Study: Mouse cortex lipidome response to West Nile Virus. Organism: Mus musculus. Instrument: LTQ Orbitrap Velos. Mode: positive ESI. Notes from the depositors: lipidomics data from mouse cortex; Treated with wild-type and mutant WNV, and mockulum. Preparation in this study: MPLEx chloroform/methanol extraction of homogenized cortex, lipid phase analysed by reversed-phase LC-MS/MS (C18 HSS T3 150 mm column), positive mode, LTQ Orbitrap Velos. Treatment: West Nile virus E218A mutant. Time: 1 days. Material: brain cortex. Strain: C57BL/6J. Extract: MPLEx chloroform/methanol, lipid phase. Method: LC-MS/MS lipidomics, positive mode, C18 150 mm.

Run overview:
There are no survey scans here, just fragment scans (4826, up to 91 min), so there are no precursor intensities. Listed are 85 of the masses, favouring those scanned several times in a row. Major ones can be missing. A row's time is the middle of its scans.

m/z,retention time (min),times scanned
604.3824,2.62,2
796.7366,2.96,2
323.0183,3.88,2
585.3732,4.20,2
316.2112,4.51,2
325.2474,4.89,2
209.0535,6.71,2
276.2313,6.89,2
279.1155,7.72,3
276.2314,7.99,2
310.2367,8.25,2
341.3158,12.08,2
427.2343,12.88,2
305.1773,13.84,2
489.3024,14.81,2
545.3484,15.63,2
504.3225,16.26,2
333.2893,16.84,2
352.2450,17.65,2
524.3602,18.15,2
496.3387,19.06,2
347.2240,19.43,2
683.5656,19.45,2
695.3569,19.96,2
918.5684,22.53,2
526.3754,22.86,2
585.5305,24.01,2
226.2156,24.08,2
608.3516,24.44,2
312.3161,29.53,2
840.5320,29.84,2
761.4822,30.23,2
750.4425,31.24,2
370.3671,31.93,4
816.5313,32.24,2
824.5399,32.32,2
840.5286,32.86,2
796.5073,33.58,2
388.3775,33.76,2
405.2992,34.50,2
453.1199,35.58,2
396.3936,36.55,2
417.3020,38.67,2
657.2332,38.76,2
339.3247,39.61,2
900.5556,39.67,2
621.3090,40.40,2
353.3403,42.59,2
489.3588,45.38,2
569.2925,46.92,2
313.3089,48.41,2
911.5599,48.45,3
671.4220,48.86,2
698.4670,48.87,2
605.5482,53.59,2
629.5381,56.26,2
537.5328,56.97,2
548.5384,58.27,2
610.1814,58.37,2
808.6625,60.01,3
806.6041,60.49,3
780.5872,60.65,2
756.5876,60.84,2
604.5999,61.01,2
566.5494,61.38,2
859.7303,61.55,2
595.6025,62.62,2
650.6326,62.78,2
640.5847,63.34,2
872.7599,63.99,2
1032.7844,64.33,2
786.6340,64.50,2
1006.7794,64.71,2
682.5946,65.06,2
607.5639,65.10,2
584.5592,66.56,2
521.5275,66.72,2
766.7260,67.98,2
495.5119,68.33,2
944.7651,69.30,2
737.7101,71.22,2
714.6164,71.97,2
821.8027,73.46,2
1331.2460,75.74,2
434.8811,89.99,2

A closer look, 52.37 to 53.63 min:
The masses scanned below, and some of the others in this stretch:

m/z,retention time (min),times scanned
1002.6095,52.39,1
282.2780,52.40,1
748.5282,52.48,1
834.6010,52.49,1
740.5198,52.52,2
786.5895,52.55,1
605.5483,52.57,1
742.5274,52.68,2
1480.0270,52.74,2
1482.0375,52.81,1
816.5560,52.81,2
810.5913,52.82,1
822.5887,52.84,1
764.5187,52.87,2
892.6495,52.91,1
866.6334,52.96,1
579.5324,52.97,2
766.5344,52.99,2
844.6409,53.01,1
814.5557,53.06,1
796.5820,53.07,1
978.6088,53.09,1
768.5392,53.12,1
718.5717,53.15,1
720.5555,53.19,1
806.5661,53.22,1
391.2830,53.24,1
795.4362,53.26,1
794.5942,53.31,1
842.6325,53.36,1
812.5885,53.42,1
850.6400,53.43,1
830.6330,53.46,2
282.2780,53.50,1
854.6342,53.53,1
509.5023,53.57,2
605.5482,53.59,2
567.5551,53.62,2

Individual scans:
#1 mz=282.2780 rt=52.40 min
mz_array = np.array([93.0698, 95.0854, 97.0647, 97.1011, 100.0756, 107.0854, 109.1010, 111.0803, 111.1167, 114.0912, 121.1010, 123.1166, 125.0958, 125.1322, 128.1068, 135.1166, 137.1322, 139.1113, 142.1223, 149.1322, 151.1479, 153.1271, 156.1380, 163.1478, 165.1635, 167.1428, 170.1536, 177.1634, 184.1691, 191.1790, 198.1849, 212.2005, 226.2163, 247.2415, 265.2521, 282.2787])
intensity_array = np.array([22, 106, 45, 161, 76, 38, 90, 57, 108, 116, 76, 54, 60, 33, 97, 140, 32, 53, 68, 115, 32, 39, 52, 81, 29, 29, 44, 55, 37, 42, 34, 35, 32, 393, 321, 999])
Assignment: A weak lead: FA 18:1 amide, C18H35NO, [M+H]+. Confidence 0.53.
Peaks:
  93.0698 C7H9+
  95.0854 C7H11+
  97.0647 C6H9O+
  97.1011 C7H13+
  100.0756 C5H10NO+
  107.0854 C8H11+
  109.1010 C8H13+
  111.0803 C7H11O+
  111.1167 C8H15+
  114.0912 C6H12NO+
  121.1010 C9H13+
  123.1166 C9H15+
  125.0958 C8H13O+
  125.1322 C9H17+
  128.1068 C7H14NO+
  135.1166 C10H15+
  137.1322 C10H17+
  139.1113 C9H15O+
  142.1223 C8H16NO+
  149.1322 C11H17+
  151.1479 C11H19+
  153.1271 C10H17O+
  156.1380 C9H18NO+
  165.1635 C12H21+
  167.1428 C11H19O+
  170.1536 C10H20NO+
  184.1691 C11H22NO+ (C7H14 lost)
  198.1849 C12H24NO+ (C6H12 lost)
  212.2005 C13H26NO+ (C5H10 lost)
  226.2163 C14H28NO+ (C4H8 lost)
  247.2415 C18H31+ (H2O + NH3 lost)
  265.2521 C18H33O+ (NH3 lost)
  282.2787 C18H36NO+ precursor

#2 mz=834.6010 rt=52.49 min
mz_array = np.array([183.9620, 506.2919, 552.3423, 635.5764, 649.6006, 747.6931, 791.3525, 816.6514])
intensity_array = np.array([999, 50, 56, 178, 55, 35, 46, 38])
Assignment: Tentative composition C48H85NO8P+. This scan alone may not settle the call.

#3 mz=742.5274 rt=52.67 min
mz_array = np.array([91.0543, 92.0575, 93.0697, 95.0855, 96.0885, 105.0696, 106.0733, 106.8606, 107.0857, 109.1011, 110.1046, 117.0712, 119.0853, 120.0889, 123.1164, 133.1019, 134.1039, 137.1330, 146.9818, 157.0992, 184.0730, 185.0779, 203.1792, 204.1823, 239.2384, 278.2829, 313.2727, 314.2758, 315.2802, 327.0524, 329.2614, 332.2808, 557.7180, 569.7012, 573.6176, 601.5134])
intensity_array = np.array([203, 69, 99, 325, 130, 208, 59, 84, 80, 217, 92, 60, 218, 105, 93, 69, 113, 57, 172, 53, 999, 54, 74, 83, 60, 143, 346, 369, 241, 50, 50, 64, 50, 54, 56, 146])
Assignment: Tentative composition C41H75NO8P+. What was isolated is the M+2 isotope of that ion. Confidence 0.53.

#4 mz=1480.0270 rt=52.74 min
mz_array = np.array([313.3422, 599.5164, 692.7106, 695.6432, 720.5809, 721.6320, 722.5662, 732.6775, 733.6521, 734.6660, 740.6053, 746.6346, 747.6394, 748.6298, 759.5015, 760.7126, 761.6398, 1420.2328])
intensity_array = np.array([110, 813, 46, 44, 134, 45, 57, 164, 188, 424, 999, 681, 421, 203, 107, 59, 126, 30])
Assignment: Tentative composition C82H149N2O16P2+. Another ion of the same compound would help confirm this. Some main peaks are unassigned, so the spectrum may be mixed.

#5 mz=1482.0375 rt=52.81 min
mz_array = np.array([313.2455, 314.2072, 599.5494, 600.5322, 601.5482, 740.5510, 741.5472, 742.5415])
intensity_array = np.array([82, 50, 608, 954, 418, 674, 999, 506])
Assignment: Tentative composition C83H151O17P2+. This scan alone may not settle the call. Some main peaks are unassigned, so the spectrum may be mixed.

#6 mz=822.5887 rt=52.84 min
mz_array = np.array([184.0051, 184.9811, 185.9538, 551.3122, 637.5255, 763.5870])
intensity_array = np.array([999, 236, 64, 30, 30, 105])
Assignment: Tentative composition C47H83NO8P+. What was isolated is the M+2 isotope of that ion.

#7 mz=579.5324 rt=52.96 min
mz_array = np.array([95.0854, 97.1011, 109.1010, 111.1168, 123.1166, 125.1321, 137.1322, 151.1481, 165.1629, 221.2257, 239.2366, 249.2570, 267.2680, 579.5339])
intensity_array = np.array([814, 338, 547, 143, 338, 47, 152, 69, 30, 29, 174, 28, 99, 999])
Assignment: Tentative composition C37H71O4+.
Peaks:
  95.0854 C7H11+
  97.1011 C7H13+
  109.1010 C8H13+
  111.1168 C8H15+
  123.1166 C9H15+
  125.1321 C9H17+
  137.1322 C10H17+
  151.1481 C11H19+
  239.2366 C16H31O+
  267.2680 C18H35O+
  579.5339 C37H71O4+ precursor

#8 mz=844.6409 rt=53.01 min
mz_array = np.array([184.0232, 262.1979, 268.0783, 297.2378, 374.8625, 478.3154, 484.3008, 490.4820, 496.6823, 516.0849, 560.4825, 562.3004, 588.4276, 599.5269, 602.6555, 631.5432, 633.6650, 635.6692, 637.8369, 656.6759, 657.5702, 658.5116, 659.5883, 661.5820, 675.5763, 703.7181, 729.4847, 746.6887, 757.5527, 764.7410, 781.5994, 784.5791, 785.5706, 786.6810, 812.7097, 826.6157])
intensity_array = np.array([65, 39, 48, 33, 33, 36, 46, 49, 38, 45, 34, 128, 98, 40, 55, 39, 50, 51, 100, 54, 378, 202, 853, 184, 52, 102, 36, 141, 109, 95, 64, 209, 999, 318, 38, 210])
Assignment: Tentative composition C47H91NO9P+. This scan alone may not settle the call. Confidence 0.70.
Peaks:
  184.0232 C7H6NO5+
  484.3008 C22H47NO8P+
  635.6692 C43H87O2+
  657.5702 C42H75NO4+•
  785.5706 C44H82O9P+ (C3H9N lost)

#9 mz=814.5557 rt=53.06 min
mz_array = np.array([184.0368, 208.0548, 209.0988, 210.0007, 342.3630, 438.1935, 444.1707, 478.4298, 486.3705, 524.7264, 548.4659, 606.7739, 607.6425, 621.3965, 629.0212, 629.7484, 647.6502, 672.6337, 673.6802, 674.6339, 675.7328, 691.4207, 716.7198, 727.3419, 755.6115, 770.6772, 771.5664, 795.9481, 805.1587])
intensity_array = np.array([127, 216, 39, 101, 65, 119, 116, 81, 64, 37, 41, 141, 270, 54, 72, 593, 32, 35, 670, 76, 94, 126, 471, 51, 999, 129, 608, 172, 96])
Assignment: Tentative composition C42H82NNaO10P+. This scan alone may not settle the call. Some main peaks are unassigned, so the spectrum may be mixed.

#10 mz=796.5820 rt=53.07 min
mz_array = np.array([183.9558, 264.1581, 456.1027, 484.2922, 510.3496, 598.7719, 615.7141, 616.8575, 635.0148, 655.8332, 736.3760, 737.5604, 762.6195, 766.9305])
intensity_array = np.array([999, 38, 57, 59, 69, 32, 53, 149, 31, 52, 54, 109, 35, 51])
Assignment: Tentative composition C45H83NO8P+. This scan alone may not settle the call. Confidence 0.80.

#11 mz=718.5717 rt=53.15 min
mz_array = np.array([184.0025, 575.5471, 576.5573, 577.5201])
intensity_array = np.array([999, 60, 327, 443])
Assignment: Tentative composition C40H81NO7P+. This scan alone may not settle the call.

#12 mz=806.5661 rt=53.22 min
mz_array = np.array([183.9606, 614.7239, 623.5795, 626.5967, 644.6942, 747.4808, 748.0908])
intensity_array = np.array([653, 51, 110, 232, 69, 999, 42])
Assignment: Tentative composition C46H81NO8P+.

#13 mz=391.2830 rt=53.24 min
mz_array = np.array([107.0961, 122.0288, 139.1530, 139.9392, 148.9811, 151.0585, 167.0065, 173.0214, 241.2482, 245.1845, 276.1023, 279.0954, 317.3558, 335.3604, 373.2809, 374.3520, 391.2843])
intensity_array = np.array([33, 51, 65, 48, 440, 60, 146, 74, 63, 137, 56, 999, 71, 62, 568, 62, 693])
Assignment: Tentative composition C24H39O4+. This scan alone may not settle the call. Some main peaks are unassigned, so the spectrum may be mixed.

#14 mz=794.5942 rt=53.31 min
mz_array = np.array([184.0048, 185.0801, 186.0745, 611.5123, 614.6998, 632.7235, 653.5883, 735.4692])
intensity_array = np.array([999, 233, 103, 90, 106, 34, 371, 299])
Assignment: Tentative composition C46H83NO7P+. What was isolated is the M+2 isotope of that ion.

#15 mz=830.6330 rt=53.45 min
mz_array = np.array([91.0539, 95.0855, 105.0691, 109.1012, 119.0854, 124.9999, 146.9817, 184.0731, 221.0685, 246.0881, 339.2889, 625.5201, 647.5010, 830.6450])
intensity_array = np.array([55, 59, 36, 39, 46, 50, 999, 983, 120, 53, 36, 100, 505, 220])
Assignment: Low-mass fragments fit 95.0855 C7H11+, 91.0539 C7H7+. Formula: undetermined. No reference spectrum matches.

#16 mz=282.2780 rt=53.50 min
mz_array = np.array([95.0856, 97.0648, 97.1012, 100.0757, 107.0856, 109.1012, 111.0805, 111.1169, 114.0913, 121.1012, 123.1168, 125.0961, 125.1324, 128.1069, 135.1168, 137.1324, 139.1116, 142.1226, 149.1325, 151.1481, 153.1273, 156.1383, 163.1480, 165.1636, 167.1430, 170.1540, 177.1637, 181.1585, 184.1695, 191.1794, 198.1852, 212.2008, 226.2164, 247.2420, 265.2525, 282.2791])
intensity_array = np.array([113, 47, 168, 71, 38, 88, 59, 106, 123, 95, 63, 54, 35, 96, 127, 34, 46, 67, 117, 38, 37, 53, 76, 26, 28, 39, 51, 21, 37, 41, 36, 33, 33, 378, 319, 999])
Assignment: A weak lead: FA 18:1 amide, C18H35NO, [M+H]+. Confidence 0.53.
Peaks:
  95.0856 C7H11+
  97.0648 C6H9O+
  97.1012 C7H13+
  100.0757 C5H10NO+
  107.0856 C8H11+
  109.1012 C8H13+
  111.0805 C7H11O+
  111.1169 C8H15+
  114.0913 C6H12NO+
  121.1012 C9H13+
  123.1168 C9H15+
  125.0961 C8H13O+
  125.1324 C9H17+
  128.1069 C7H14NO+
  135.1168 C10H15+
  137.1324 C10H17+
  139.1116 C9H15O+
  142.1226 C8H16NO+
  149.1325 C11H17+
  151.1481 C11H19+
  153.1273 C10H17O+
  156.1383 C9H18NO+
  165.1636 C12H21+
  167.1430 C11H19O+
  170.1540 C10H20NO+
  181.1585 C12H21O+
  184.1695 C11H22NO+ (C7H14 lost)
  198.1852 C12H24NO+ (C6H12 lost)
  212.2008 C13H26NO+ (C5H10 lost)
  226.2164 C14H28NO+ (C4H8 lost)
  247.2420 C18H31+ (H2O + NH3 lost)
  265.2525 C18H33O+ (NH3 lost)
  282.2791 C18H36NO+ precursor

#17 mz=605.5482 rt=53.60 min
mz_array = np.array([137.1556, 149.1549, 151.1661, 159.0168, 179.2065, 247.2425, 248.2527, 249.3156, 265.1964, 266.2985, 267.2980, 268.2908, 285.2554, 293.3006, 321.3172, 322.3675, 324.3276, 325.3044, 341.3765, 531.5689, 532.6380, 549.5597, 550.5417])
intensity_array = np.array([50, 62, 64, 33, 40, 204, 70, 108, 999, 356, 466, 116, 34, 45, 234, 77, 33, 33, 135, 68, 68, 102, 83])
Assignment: Tentative composition C39H73O4+.

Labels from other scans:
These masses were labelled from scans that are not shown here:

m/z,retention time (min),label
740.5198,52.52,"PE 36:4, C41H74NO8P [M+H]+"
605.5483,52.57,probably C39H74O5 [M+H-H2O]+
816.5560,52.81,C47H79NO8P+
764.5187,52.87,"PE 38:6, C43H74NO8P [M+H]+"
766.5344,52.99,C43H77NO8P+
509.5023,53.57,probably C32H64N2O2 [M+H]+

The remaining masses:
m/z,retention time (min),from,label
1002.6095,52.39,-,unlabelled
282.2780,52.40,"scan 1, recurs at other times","tentatively FA 18:1 amide, C18H35NO [M+H]+, usually a lab contaminant (perhaps background, or a peak's tail)"
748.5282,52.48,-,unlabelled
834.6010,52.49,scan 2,tentatively C48H85NO8P+
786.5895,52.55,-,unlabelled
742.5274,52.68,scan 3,perhaps an isotope peak of C41H75NO8P+
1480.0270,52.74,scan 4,tentatively C82H149N2O16P2+ (the spectrum may be mixed)
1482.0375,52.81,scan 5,tentatively C83H151O17P2+ (the spectrum may be mixed)
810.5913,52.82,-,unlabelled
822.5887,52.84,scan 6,perhaps an isotope peak of C47H83NO8P+
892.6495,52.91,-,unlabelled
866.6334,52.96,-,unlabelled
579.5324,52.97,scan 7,tentatively C37H71O4+
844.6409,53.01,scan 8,tentatively C47H91NO9P+
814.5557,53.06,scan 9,tentatively C42H82NNaO10P+ (the spectrum may be mixed)
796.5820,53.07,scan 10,tentatively C45H83NO8P+
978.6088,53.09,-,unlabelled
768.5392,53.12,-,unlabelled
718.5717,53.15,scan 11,tentatively C40H81NO7P+
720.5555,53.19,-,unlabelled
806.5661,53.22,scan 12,tentatively C46H81NO8P+
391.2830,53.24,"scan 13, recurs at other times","tentatively C24H39O4+ (the spectrum may be mixed) (perhaps background, or a peak's tail)"
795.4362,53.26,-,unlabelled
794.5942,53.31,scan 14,perhaps an isotope peak of C46H83NO7P+
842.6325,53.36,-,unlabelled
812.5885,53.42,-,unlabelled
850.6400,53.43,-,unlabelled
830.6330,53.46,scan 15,unlabelled
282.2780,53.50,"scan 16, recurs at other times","tentatively FA 18:1 amide, C18H35NO [M+H]+, usually a lab contaminant (perhaps background, or a peak's tail)"
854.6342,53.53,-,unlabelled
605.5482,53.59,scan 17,tentatively C39H73O4+
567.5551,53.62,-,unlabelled